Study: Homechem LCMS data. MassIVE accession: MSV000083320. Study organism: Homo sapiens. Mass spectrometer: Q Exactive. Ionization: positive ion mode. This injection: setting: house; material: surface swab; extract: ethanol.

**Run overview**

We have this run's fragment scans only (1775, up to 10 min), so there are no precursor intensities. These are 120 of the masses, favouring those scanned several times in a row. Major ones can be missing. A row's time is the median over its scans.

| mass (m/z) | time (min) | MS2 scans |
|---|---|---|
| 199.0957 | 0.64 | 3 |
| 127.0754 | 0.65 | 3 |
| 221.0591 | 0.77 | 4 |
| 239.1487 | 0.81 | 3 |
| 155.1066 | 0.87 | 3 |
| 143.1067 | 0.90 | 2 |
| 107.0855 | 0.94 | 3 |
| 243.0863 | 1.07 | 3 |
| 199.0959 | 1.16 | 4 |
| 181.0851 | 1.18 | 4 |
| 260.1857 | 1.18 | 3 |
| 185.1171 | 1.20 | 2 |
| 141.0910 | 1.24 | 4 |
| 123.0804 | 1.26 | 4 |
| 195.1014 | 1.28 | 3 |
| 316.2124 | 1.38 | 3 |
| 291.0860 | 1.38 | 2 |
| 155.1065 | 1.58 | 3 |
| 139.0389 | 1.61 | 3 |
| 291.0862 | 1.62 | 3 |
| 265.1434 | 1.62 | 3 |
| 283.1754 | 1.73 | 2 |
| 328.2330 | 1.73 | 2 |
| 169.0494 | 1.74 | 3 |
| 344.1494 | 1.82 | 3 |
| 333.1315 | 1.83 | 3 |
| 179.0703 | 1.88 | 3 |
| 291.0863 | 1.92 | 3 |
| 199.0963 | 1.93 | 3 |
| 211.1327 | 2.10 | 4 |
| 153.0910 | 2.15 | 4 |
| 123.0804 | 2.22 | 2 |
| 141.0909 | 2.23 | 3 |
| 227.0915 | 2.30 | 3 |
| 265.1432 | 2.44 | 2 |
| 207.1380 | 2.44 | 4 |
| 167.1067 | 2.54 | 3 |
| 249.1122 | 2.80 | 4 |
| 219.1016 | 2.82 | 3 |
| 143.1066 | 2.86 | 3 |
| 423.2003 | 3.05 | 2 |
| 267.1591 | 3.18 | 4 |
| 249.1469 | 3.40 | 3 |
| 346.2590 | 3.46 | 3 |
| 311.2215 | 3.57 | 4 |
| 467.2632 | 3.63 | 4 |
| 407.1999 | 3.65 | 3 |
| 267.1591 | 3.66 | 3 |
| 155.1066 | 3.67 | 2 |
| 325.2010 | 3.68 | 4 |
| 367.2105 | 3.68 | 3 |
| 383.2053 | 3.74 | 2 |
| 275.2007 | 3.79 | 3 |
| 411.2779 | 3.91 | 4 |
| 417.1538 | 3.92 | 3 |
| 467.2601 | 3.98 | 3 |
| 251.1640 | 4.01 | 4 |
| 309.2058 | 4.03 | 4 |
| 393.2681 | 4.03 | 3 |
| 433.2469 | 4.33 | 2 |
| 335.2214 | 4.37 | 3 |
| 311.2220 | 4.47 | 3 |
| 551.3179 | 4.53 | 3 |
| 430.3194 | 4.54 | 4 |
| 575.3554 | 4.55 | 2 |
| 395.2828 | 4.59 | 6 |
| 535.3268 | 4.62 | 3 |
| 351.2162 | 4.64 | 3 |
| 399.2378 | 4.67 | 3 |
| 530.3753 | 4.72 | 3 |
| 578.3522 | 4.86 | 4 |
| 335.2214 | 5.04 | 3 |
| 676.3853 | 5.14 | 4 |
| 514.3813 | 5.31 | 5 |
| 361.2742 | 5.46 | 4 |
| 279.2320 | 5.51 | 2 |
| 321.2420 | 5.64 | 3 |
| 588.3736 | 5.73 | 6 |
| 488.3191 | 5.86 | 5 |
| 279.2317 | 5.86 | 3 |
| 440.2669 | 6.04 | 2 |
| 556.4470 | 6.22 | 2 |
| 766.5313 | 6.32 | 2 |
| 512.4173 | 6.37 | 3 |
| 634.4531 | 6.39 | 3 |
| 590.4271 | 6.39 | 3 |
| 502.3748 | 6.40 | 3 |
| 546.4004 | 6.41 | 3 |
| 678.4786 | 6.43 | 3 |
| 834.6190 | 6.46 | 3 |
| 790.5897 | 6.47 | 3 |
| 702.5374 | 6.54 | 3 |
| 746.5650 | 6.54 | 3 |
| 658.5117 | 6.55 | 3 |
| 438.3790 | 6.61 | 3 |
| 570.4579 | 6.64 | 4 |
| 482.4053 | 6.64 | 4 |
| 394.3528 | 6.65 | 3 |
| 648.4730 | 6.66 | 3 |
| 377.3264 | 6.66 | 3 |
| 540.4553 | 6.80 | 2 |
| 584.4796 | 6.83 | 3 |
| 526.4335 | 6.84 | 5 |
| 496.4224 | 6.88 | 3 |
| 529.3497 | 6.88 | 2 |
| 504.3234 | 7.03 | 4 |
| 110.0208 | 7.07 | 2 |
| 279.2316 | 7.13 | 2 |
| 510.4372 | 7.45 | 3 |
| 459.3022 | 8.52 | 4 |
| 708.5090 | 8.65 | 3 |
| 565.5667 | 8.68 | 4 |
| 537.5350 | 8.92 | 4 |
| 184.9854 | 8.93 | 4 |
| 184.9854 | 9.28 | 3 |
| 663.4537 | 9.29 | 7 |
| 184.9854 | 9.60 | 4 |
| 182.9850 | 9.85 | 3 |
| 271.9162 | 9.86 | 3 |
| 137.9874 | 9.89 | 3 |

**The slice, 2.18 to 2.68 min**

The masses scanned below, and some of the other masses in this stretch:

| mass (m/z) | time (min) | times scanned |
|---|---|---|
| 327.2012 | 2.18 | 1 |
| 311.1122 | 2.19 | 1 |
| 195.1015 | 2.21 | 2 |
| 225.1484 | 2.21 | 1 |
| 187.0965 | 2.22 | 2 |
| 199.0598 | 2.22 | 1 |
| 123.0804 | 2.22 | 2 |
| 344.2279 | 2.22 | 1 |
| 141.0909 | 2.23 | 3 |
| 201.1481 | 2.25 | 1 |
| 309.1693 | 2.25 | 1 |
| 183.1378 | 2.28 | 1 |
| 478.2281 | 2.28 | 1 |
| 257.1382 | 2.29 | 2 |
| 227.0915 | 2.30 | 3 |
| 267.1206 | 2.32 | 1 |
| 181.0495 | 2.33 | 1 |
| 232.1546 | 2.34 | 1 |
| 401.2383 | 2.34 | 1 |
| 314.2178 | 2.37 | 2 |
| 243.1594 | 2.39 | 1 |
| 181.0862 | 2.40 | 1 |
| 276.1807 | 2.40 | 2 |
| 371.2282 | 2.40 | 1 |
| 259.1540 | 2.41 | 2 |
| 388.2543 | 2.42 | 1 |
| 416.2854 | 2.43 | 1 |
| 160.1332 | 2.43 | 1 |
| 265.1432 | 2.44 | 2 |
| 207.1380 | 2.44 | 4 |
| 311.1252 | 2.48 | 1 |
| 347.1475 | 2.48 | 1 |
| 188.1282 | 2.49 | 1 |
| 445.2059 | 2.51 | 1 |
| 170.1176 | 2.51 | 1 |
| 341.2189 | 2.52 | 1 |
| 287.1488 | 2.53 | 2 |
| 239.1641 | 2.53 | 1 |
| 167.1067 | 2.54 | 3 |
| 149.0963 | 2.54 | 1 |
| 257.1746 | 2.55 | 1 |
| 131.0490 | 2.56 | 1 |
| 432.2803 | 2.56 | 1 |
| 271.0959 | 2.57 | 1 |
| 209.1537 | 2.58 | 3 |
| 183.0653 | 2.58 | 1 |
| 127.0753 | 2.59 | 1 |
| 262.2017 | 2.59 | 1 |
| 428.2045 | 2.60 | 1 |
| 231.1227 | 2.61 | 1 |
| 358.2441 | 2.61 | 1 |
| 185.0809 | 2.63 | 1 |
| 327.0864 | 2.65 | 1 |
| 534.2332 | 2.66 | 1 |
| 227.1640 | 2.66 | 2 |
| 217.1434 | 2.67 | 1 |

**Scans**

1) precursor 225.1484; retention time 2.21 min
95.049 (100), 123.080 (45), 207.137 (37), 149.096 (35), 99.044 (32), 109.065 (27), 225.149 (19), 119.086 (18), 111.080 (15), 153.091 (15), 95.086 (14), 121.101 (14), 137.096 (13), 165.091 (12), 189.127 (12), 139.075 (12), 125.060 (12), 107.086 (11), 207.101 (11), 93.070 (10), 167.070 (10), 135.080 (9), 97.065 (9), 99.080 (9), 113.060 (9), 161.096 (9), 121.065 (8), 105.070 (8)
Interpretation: Likely formula C13H20O3 ([M+H]+, ion C13H21O3+).
Peak formulas, by exact mass: 93.070 C7H9+ (loss of C6H12O3); 95.049 C6H7O+ (loss of C7H14O2); 95.086 C7H11+ (loss of C6H10O3); 97.065 C6H9O+ (loss of C7H12O2); 99.044 C5H7O2+ (loss of C8H14O); 99.080 C6H11O+ (loss of C7H10O2); 105.070 C8H9+ (loss of C5H12O3); 107.086 C8H11+ (loss of C5H10O3); 109.065 C7H9O+ (loss of C6H12O2); 111.080 C7H11O+ (loss of C6H10O2); 113.060 C6H9O2+ (loss of C7H12O); 119.086 C9H11+ (loss of C4H10O3); 121.065 C8H9O+ (loss of C5H12O2); 125.060 C7H9O2+ (loss of C6H12O); 137.096 C9H13O+ (loss of C4H8O2); 139.075 C8H11O2+ (loss of C5H10O); 149.096 C10H13O+ (loss of C3H8O2); 153.091 C9H13O2+ (loss of C4H8O); 161.096 C11H13O+; 165.091 C10H13O2+ (loss of C3H8O); 167.070 C9H11O3+ (loss of C4H10); 189.127 C13H17O+ (loss of 2 H2O); 225.149 precursor

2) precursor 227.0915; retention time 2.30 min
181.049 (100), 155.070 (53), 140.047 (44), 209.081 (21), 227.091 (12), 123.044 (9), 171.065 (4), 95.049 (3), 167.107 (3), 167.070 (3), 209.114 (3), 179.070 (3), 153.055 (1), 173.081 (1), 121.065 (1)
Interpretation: Tentatively COc1cc(C(=O)CCO)cc(OC)c1O or a related isomer (C11H14O5, [M+H]+).
Peak formulas, by exact mass: 123.044 C7H7O2+ (loss of C4H8O3); 140.047 C7H8O3+•; 155.070 C8H11O3+ (loss of C3H4O2); 181.049 C9H9O4+ (loss of C2H6O); 209.081 C11H13O4+ (loss of H2O); 227.091 precursor
Chance of each structure for C11H14O5 [M+H]+: COc1cc(C(=O)CCO)cc(OC)c1O, p=40%; none of these, p=60%

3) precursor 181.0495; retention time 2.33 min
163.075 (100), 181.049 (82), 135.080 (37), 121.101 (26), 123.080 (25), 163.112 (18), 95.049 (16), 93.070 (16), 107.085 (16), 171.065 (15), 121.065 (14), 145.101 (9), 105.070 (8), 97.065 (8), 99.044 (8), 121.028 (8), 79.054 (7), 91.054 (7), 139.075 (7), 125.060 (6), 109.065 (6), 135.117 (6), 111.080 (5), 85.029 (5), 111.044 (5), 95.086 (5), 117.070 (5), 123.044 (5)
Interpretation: Ion formula C9H9O4+; adduct and structure open. Possibly formed in the source. Much of the strong signal is not assigned to this ion.

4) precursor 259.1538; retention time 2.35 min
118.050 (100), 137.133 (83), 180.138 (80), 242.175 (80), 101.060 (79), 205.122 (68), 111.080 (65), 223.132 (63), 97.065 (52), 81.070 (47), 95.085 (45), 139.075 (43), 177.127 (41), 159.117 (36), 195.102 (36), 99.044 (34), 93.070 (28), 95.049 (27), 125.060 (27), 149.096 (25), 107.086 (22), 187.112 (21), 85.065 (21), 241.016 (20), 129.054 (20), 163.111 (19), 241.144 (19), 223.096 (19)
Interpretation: Precursor loses H2O to 241.144, 2 H2O to 223.132, 3 H2O to 205.122. By mass alone: 137.133 C10H17+, 125.060 C7H9O2+, 111.080 C7H11O+, 107.086 C8H11+, 101.060 C5H9O2+, 99.044 C5H7O2+, 97.065 C6H9O+, 95.085 C7H11+, 95.049 C6H7O+, 93.070 C7H9+, 85.065 C5H9O+, 81.070 C6H9+. No formula scored well. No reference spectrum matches.

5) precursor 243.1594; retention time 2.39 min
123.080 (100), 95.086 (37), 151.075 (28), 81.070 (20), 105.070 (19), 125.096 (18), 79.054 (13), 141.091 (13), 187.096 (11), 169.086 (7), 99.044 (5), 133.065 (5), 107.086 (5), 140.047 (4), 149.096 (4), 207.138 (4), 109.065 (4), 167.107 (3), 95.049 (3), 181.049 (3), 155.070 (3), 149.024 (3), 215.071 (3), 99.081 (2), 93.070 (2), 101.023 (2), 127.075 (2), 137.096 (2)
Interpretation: Likely formula C13H22O4 ([M+H]+, ion C13H23O4+).
Peak formulas, by exact mass: 79.054 C6H7+ (loss of C7H16O4); 81.070 C6H9+ (loss of C7H14O4); 95.086 C7H11+ (loss of C6H12O4); 99.044 C5H7O2+ (loss of C8H16O2); 105.070 C8H9+; 107.086 C8H11+ (loss of C5H12O4); 133.065 C9H9O+; 141.091 C8H13O2+ (loss of C5H10O2); 169.086 C9H13O3+ (loss of C4H10O); 187.096 C9H15O4+ (loss of C4H8)

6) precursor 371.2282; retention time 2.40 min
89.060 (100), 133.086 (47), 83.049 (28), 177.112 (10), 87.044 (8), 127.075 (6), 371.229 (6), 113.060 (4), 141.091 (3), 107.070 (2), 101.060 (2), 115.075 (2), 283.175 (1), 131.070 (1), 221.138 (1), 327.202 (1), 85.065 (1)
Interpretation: Tentatively Octaethylene glycol, OCCOCCOCCOCCOCCOCCOCCOCCO or a related isomer (C16H34O9, [M+H]+). Class: Organooxygen compounds.
Peak formulas, by exact mass: 83.049 C5H7O+; 87.044 C4H7O2+; 89.060 C4H9O2+; 127.075 C7H11O2+; 133.086 C6H13O3+; 177.112 C8H17O4+ (loss of C8H18O5); 371.229 precursor
Chance of each structure for C16H34O9 [M+H]+: Octaethylene glycol, OCCOCCOCCOCCOCCOCCOCCOCCO, p=22%; none of these, p=78%

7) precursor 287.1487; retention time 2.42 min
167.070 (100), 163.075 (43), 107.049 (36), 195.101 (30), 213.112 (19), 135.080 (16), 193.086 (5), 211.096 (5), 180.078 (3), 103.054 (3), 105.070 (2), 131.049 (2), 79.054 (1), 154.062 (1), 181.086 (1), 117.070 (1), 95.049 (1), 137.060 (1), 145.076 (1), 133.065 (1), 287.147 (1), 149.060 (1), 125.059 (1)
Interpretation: Tentatively COc1cc(CCCO)cc(OC)c1OC(CO)CO (C14H22O6, [M+H]+). Class: Benzene and substituted derivatives.
Peak formulas, by exact mass: 107.049 C7H7O+ (loss of C7H16O5); 167.070 C9H11O3+ (loss of C5H12O3); 193.086 C11H13O3+; 195.101 C11H15O3+ (loss of C3H8O3); 211.096 C11H15O4+ (loss of C3H8O2); 213.112 C11H17O4+ (loss of C3H6O2); 287.147 precursor
Chance of each structure for C14H22O6 [M+H]+: COc1cc(CCCO)cc(OC)c1OC(CO)CO, p=68%; none of these, p=32%

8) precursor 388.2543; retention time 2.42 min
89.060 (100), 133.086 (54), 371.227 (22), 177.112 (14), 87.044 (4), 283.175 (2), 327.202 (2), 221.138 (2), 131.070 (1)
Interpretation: Elutes with scan 6, and the two masses fit one molecule, C16H34O9, as [M+H]+ there and [M+NH4]+ here. [M+NH4]+ of C16H34O9: Octaethylene glycol, OCCOCCOCCOCCOCCOCCOCCOCCO.
Peak formulas, by exact mass: 89.060 C4H9O2+ (piece *CCOCCO); 133.086 C6H13O3+ (piece *CCOCCOCCO); 177.112 C8H17O4+ (piece *CCOCCOCCOCCO); 371.227 C16H35O9+ (loss of NH3)
Chance of each structure for C16H34O9 [M+NH4]+: Octaethylene glycol, OCCOCCOCCOCCOCCOCCOCCOCCO, p=91%; none of these, p=9%

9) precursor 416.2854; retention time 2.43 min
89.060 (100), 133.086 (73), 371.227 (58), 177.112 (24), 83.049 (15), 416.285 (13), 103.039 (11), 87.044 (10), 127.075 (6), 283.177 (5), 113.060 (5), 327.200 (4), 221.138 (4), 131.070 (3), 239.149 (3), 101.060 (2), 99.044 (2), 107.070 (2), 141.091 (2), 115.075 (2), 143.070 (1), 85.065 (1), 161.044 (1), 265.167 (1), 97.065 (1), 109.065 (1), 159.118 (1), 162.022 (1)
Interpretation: Likely formula C18H38O9 ([M+NH4]+, ion C18H42NO9+).
Peak formulas, by exact mass: 83.049 C5H7O+; 87.044 C4H7O2+; 89.060 C4H9O2+; 103.039 C4H7O3+; 113.060 C6H9O2+; 127.075 C7H11O2+; 133.086 C6H13O3+; 177.112 C8H17O4+; 221.138 C10H21O5+; 327.200 C14H31O8+ (loss of C4H11NO); 371.227 C16H35O9+ (loss of C2H7N); 416.285 precursor
Chance of each structure for C18H38O9 [M+NH4]+: 3,6,9,12,15,18,21,24-octaoxahexacosan-1-ol, CCOCCOCCOCCOCCOCCOCCOCCOCCO, p=41%; none of these, p=59%

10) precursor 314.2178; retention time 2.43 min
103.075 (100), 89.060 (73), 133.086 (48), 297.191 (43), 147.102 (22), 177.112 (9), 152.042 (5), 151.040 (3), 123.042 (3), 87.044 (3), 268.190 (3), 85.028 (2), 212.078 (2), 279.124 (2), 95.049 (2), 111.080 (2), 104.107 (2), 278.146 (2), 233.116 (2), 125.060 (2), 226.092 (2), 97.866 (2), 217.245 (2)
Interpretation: [M+NH4]+ of C13H28O7, probably hexaethylene glycol monomethyl ether, COCCOCCOCCOCCOCCOCCO. Class: Organooxygen compounds.
Peak formulas, by exact mass: 89.060 C4H9O2+; 103.075 C5H11O2+ (piece *CCOCCOC); 133.086 C6H13O3+; 147.102 C7H15O3+ (piece *CCOCCOCCOC); 297.191 C13H29O7+ (loss of NH3)
Chance of each structure for C13H28O7 [M+NH4]+: hexaethylene glycol monomethyl ether, COCCOCCOCCOCCOCCOCCO, p=80%; none of these, p=20%

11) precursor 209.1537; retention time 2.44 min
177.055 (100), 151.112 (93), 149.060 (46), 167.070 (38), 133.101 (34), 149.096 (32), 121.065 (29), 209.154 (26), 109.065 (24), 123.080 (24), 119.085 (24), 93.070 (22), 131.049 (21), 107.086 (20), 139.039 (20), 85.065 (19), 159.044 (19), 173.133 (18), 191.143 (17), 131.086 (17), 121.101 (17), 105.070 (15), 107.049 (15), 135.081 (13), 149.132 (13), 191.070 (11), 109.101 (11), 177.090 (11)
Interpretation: Ion formula C13H21O2+; adduct and structure open.
Peak formulas, by exact mass: 85.065 C5H9O+ (loss of C8H12O); 93.070 C7H9+ (loss of C6H12O2); 105.070 C8H9+ (loss of C5H12O2); 107.049 C7H7O+ (loss of C6H14O); 107.086 C8H11+ (loss of C5H10O2); 109.065 C7H9O+ (loss of C6H12O); 109.101 C8H13+ (loss of C5H8O2); 119.085 C9H11+ (loss of C4H10O2); 121.065 C8H9O+ (loss of C5H12O); 131.086 C10H11+; 133.101 C10H13+ (loss of C3H8O2); 149.096 C10H13O+ (loss of C3H8O); 149.132 C11H17+ (loss of C2H4O2); 151.112 C10H15O+ (loss of C3H6O); 173.133 C13H17+ (loss of 2 H2O); 191.143 C13H19O+ (loss of H2O); 209.154 precursor

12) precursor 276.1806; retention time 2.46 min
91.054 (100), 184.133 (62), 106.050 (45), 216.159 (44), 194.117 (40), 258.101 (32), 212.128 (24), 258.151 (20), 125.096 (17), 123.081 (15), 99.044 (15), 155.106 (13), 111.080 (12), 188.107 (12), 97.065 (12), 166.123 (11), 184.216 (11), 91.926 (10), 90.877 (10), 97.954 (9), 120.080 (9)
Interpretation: Tentative composition C13H26NO5+.
Peak formulas, by exact mass: 91.054 C7H7+; 97.065 C6H9O+ (loss of C7H17NO4); 99.044 C5H7O2+ (loss of C8H19NO3); 106.050 C3H8NO3+ (loss of C10H18O2); 111.080 C7H11O+ (loss of C6H15NO4); 120.080 C8H10N+; 155.106 C9H15O2+ (loss of C4H11NO3); 166.123 C10H16NO+; 184.133 C10H18NO2+ (loss of C3H8O3); 188.107 C12H14NO+; 194.117 C11H16NO2+; 212.128 C11H18NO3+; 216.159 C11H22NO3+ (loss of C2H4O2)
Chance of each structure for C13H25NO5 [M+H]+: methyl 8-methoxy-4-[methoxy(methyl)carbamoyl]octanoate, COCCCCC(CCC(=O)OC)C(=O)N(C)OC, p=12%; 3-hydroxydecanoyl serine, CCCCCCCC(O)CC(=O)NC(CO)C(=O)O, p=5%; none of these, p=83%

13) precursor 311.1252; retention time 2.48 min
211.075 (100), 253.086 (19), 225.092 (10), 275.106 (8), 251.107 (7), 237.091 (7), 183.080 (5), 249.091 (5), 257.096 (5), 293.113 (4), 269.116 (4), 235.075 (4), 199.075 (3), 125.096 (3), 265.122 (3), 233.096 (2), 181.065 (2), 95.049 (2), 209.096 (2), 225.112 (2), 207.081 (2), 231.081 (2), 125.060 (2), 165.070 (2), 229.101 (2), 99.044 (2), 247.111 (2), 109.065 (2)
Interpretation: Tentative formulas, best first: C17H20NaO4+ 0.20. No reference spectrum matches.

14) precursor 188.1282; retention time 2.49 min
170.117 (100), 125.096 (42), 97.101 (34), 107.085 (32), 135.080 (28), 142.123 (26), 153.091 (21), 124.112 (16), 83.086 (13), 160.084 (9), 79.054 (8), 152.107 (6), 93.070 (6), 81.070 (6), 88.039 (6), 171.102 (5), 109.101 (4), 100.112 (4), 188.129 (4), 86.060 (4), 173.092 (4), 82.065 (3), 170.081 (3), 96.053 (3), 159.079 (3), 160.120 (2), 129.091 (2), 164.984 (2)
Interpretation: Tentatively 9-amino-9-oxononanoic acid, NC(=O)CCCCCCCC(=O)O (C9H17NO3, [M+H]+). Class: Fatty Acyls.
Peak formulas, by exact mass: 79.054 C6H7+; 81.070 C6H9+ (loss of C3H9NO3); 83.086 C6H11+ (loss of C3H7NO3); 88.039 C3H6NO2+ (loss of C6H12O); 93.070 C7H9+; 97.101 C7H13+ (loss of C2H5NO3); 100.112 C6H14N+ (loss of C3H4O3); 107.085 C8H11+; 109.101 C8H13+ (loss of CH5NO3); 124.112 C8H14N+ (loss of CH2O2 + H2O); 142.123 C8H16NO+ (loss of CH2O2); 152.107 C9H14NO+ (loss of 2 H2O); 153.091 C9H13O2+ (loss of H2O + NH3); 170.117 C9H16NO2+ (loss of H2O); 171.102 C9H15O3+ (loss of NH3); 188.129 precursor
Chance of each structure for C9H17NO3 [M+H]+: 9-amino-9-oxononanoic acid, NC(=O)CCCCCCCC(=O)O, p=52%; 8-amino-7-oxononanoic acid, CC(N)C(=O)CCCCCC(=O)O, p=7%; 8-amino-2-methyl-8-oxooctanoic acid, CC(CCCCCC(N)=O)C(=O)O, p=5%; none of these, p=36%

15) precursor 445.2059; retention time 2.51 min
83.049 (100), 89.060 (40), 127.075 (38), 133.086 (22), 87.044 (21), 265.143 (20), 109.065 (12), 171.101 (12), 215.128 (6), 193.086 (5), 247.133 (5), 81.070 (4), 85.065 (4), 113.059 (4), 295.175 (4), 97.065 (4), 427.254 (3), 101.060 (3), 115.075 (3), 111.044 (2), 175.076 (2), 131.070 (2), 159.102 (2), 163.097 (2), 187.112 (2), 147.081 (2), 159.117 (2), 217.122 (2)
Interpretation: Likely formula C21H32O10 ([M+H]+, ion C21H33O10+).
Peak formulas, by exact mass: 81.070 C6H9+; 83.049 C5H7O+; 87.044 C4H7O2+; 89.060 C4H9O2+; 109.065 C7H9O+; 127.075 C7H11O2+; 133.086 C6H13O3+; 171.101 C9H15O3+; 193.086 C11H13O3+; 215.128 C11H19O4+; 247.133 C15H19O3+ (loss of C6H14O7); 265.143 C15H21O4+ (loss of C6H12O6)

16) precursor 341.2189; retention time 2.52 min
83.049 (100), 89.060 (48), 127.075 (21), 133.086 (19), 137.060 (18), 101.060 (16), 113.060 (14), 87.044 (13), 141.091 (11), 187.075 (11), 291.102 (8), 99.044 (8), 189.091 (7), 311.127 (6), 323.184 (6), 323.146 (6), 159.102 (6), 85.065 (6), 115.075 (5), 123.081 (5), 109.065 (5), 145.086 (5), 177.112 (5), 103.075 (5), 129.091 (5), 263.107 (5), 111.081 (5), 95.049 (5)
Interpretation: Tentative composition C15H33O8+. This scan alone may not settle the call.
Peak formulas, by exact mass: 83.049 C5H7O+; 85.065 C5H9O+; 87.044 C4H7O2+; 89.060 C4H9O2+; 95.049 C6H7O+; 99.044 C5H7O2+; 101.060 C5H9O2+; 103.075 C5H11O2+; 109.065 C7H9O+; 111.081 C7H11O+; 113.060 C6H9O2+; 115.075 C6H11O2+; 127.075 C7H11O2+; 129.091 C7H13O2+; 133.086 C6H13O3+; 137.060 C8H9O2+; 141.091 C8H13O2+; 145.086 C7H13O3+; 159.102 C8H15O3+; 177.112 C8H17O4+ (loss of C7H16O4)
Chance of each structure for C15H32O8 [M+H]+: COCCOCCOCCOCCOCCOCCOCCO, p=36%; none of these, p=64%

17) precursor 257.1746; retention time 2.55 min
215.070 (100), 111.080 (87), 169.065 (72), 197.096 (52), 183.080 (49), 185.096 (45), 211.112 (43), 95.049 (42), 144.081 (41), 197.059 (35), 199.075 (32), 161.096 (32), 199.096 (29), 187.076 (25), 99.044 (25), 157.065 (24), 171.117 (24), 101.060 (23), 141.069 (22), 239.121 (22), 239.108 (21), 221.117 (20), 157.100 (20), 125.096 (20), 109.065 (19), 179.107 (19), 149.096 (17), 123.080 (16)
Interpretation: Ion formula C14H25O4+; adduct and structure open. This scan alone may not settle the call. Much of the strong signal is not assigned to this ion.

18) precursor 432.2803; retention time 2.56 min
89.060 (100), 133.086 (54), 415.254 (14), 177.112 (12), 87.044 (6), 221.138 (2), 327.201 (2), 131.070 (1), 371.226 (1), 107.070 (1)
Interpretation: [M+NH4]+ of C18H38O10, probably Nonaethylene glycol, OCCOCCOCCOCCOCCOCCOCCOCCOCCO. Class: Organooxygen compounds.
Peak formulas, by exact mass: 87.044 C4H7O2+; 89.060 C4H9O2+ (piece *CCOCCO); 133.086 C6H13O3+ (piece *CCOCCOCCO); 177.112 C8H17O4+ (piece *CCOCCOCCOCCO); 415.254 C18H39O10+ (loss of NH3)
Chance of each structure for C18H38O10 [M+NH4]+: Nonaethylene glycol, OCCOCCOCCOCCOCCOCCOCCOCCOCCO, p=88%; none of these, p=12%

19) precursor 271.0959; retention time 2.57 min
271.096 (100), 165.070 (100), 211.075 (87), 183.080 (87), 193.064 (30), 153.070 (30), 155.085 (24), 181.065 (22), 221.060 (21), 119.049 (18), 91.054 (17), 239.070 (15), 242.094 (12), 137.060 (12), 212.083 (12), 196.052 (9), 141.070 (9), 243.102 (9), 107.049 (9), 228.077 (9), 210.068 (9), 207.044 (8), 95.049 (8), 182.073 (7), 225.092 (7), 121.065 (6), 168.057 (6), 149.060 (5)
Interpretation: Tentatively COc1cc(C=Cc2ccc(O)c(C=O)c2)ccc1O or a related isomer (C16H14O4, [M+H]+).
Peak formulas, by exact mass: 91.054 C7H7+ (loss of C9H8O4); 95.049 C6H7O+ (loss of C10H8O3); 107.049 C7H7O+ (loss of C9H8O3); 119.049 C8H7O+ (loss of C8H8O3); 121.065 C8H9O+ (loss of C8H6O3); 137.060 C8H9O2+ (loss of C8H6O2); 141.070 C11H9+ (loss of C5H6O4); 149.060 C9H9O2+ (loss of C7H6O2); 153.070 C12H9+ (loss of C4H6O4); 155.085 C12H11+ (loss of C4H4O4); 165.070 C13H9+ (loss of C3H6O4); 181.065 C13H9O+ (loss of C3H6O3); 183.080 C13H11O+ (loss of C3H4O3); 193.064 C14H9O+ (loss of C2H6O3); 211.075 C14H11O2+ (loss of C2H4O2); 212.083 C14H12O2+•; 221.060 C15H9O2+; 225.092 C15H13O2+ (loss of CH2O2); 239.070 C15H11O3+ (loss of CH4O); 242.094 C15H14O3+•; 243.102 C15H15O3+ (loss of CO); 271.096 precursor
Chance of each structure for C16H14O4 [M+H]+: COc1cc(C=Cc2ccc(O)c(C=O)c2)ccc1O, p=12%; COc1cc(C=Cc2ccc(O)cc2)cc(C=O)c1O (in silico), p=5%; none of these, p=83%

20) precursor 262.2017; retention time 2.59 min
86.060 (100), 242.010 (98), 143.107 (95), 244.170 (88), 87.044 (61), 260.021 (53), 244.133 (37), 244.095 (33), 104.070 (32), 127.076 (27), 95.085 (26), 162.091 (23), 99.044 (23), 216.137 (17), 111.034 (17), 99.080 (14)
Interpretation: Tentative composition C13H28NO4+. This scan alone may not settle the call.
Peak formulas, by exact mass: 86.060 C4H8NO+ (loss of C9H20O3); 87.044 C4H7O2+ (loss of C9H21NO2); 95.085 C7H11+; 99.044 C5H7O2+; 99.080 C6H11O+ (loss of C7H17NO3); 104.070 C4H10NO2+ (loss of C9H18O2); 127.076 C7H11O2+; 143.107 C8H15O2+ (loss of C5H13NO2)

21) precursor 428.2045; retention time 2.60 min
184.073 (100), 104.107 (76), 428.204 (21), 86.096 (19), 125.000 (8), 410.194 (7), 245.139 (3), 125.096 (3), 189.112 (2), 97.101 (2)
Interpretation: Probably LPC 9:1;O2, C17H34NO9P, as [M+H]+.
Peak formulas, by exact mass: 86.096 C5H12N+; 104.107 C5H14NO+; 125.000 C2H6O4P+; 184.073 C5H15NO4P+; 410.194 C17H33NO8P+ (loss of H2O); 428.204 precursor

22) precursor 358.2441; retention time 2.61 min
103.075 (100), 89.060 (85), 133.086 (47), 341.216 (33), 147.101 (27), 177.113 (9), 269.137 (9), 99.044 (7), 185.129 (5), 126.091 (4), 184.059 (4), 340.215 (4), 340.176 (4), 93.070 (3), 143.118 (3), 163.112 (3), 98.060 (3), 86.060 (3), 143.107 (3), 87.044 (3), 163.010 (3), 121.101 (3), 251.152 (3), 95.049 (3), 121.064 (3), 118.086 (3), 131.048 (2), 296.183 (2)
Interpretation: [M+NH4]+ of C15H32O8, probably COCCOCCOCCOCCOCCOCCOCCO.
Peak formulas, by exact mass: 89.060 C4H9O2+; 99.044 C5H7O2+; 103.075 C5H11O2+ (piece *CCOCCOC); 133.086 C6H13O3+; 147.101 C7H15O3+ (piece *CCOCCOCCOC); 177.113 C8H17O4+; 341.216 C15H33O8+ (loss of NH3)
Chance of each structure for C15H32O8 [M+NH4]+: COCCOCCOCCOCCOCCOCCOCCO, p=74%; none of these, p=26%

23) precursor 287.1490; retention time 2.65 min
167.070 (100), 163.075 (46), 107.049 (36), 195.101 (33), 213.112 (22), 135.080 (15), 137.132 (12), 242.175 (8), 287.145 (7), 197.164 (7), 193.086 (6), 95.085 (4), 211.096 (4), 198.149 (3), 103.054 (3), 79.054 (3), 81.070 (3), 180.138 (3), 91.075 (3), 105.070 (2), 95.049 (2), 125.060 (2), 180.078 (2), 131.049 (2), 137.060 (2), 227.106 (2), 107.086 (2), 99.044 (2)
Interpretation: Tentatively COc1cc(CCCO)cc(OC)c1OC(CO)CO (C14H22O6, [M+H]+).
Peak formulas, by exact mass: 95.085 C7H11+ (loss of C7H12O6); 107.049 C7H7O+ (loss of C7H16O5); 137.132 C10H17+ (loss of C4H6O6); 167.070 C9H11O3+ (loss of C5H12O3); 193.086 C11H13O3+; 195.101 C11H15O3+ (loss of C3H8O3); 211.096 C11H15O4+ (loss of C3H8O2); 213.112 C11H17O4+ (loss of C3H6O2)
Chance of each structure for C14H22O6 [M+H]+: COc1cc(CCCO)cc(OC)c1OC(CO)CO, p=66%; none of these, p=34%

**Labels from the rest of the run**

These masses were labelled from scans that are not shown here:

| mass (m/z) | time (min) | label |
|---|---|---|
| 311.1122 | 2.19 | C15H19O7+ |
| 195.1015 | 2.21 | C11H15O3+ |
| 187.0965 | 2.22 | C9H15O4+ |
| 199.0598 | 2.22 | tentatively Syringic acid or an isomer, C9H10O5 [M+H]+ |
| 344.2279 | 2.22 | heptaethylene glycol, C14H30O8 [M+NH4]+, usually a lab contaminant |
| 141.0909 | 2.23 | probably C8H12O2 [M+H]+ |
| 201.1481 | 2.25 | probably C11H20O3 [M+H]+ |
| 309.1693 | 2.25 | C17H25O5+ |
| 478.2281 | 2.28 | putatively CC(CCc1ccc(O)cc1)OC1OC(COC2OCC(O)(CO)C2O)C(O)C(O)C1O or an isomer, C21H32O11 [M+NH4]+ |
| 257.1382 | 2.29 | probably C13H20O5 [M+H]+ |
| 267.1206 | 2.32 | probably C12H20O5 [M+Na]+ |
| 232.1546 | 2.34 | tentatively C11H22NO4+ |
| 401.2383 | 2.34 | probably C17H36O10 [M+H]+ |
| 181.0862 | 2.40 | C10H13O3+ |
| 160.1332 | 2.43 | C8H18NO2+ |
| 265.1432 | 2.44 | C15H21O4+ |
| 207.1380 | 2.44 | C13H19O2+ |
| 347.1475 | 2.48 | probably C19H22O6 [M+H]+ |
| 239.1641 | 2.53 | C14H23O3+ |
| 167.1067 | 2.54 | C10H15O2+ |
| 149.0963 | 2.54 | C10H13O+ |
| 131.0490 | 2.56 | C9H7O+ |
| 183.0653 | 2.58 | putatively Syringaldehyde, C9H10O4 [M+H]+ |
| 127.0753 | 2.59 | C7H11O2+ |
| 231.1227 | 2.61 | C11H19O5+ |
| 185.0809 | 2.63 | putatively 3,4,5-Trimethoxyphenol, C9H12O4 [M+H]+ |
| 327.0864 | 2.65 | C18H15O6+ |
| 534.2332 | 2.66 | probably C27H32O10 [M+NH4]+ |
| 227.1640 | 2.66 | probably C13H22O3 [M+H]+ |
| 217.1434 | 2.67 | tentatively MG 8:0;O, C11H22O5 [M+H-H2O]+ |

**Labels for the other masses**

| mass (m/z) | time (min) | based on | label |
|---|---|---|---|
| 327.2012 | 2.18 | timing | probably [M+H]+ of the molecule that gives 344.2279 (heptaethylene glycol), usually a lab contaminant |
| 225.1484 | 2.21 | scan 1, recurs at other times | probably C13H20O3 [M+H]+ (perhaps background, or a peak's tail) |
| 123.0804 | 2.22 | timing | probably [M+H-H2O]+ of the molecule that gives 141.0909 (C8H12O2) |
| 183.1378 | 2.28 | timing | probably [M+H-H2O]+ of the molecule that gives 201.1481 (C11H20O3) |
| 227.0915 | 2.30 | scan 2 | tentatively COc1cc(C(=O)CCO)cc(OC)c1O or an isomer, C11H14O5 [M+H]+ |
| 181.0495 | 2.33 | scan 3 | probably C9H9O4+ (the spectrum may be mixed) |
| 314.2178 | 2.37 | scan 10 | likely hexaethylene glycol monomethyl ether, C13H28O7 [M+NH4]+, usually a lab contaminant |
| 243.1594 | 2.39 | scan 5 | probably C13H22O4 [M+H]+ |
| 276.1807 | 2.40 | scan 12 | tentatively C13H26NO5+ |
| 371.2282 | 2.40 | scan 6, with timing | probably [M+H]+ of the molecule that gives 388.2543 (Octaethylene glycol), usually a lab contaminant |
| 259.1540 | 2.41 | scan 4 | not assigned |
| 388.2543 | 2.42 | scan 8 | Octaethylene glycol, C16H34O9 [M+NH4]+, usually a lab contaminant |
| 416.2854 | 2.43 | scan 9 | probably C18H38O9 [M+NH4]+ |
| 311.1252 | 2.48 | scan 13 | not assigned |
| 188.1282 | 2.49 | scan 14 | tentatively 9-amino-9-oxononanoic acid, C9H17NO3 [M+H]+ |
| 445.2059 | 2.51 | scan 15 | probably C21H32O10 [M+H]+ |
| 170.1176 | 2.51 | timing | probably [M+H-H2O]+ of the molecule that gives 188.1282 (tentatively 9-amino-9-oxononanoic acid) |
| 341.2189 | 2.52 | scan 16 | tentatively C15H33O8+ |
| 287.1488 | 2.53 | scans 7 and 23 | tentatively COc1cc(CCCO)cc(OC)c1OC(CO)CO, C14H22O6 [M+H]+ |
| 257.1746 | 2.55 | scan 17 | probably C14H25O4+ (the spectrum may be mixed) |
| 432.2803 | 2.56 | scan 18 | likely Nonaethylene glycol, C18H38O10 [M+NH4]+, usually a lab contaminant |
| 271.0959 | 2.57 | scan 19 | tentatively COc1cc(C=Cc2ccc(O)c(C=O)c2)ccc1O or an isomer, C16H14O4 [M+H]+ |
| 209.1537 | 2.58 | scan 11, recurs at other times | C13H21O2+ (perhaps background, or a peak's tail) |
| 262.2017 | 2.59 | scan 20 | tentatively C13H28NO4+ |
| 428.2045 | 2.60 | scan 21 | likely LPC 9:1;O2, C17H34NO9P [M+H]+ |
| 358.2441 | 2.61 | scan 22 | likely COCCOCCOCCOCCOCCOCCOCCO, C15H32O8 [M+NH4]+, usually a lab contaminant |

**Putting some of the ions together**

- At 2.22 min, 2 masses probably come from one molecule, heptaethylene glycol (C14H30O8), usually a lab contaminant: 344.2279 [M+NH4]+ and 327.2012 [M+H]+.
- At 2.23 min, 2 masses probably come from one molecule, C8H12O2: 141.0909 [M+H]+ and 123.0804 [M+H-H2O]+.
- At 2.25 min, 2 masses probably come from one molecule, C11H20O3: 201.1481 [M+H]+ and 183.1378 [M+H-H2O]+.
- At 2.42 min, 2 masses probably come from one molecule, Octaethylene glycol (C16H34O9), usually a lab contaminant: 388.2543 [M+NH4]+ and 371.2282 [M+H]+.
- At 2.49 min, 2 masses probably come from one molecule, tentatively 9-amino-9-oxononanoic acid (C9H17NO3): 188.1282 [M+H]+ and 170.1176 [M+H-H2O]+.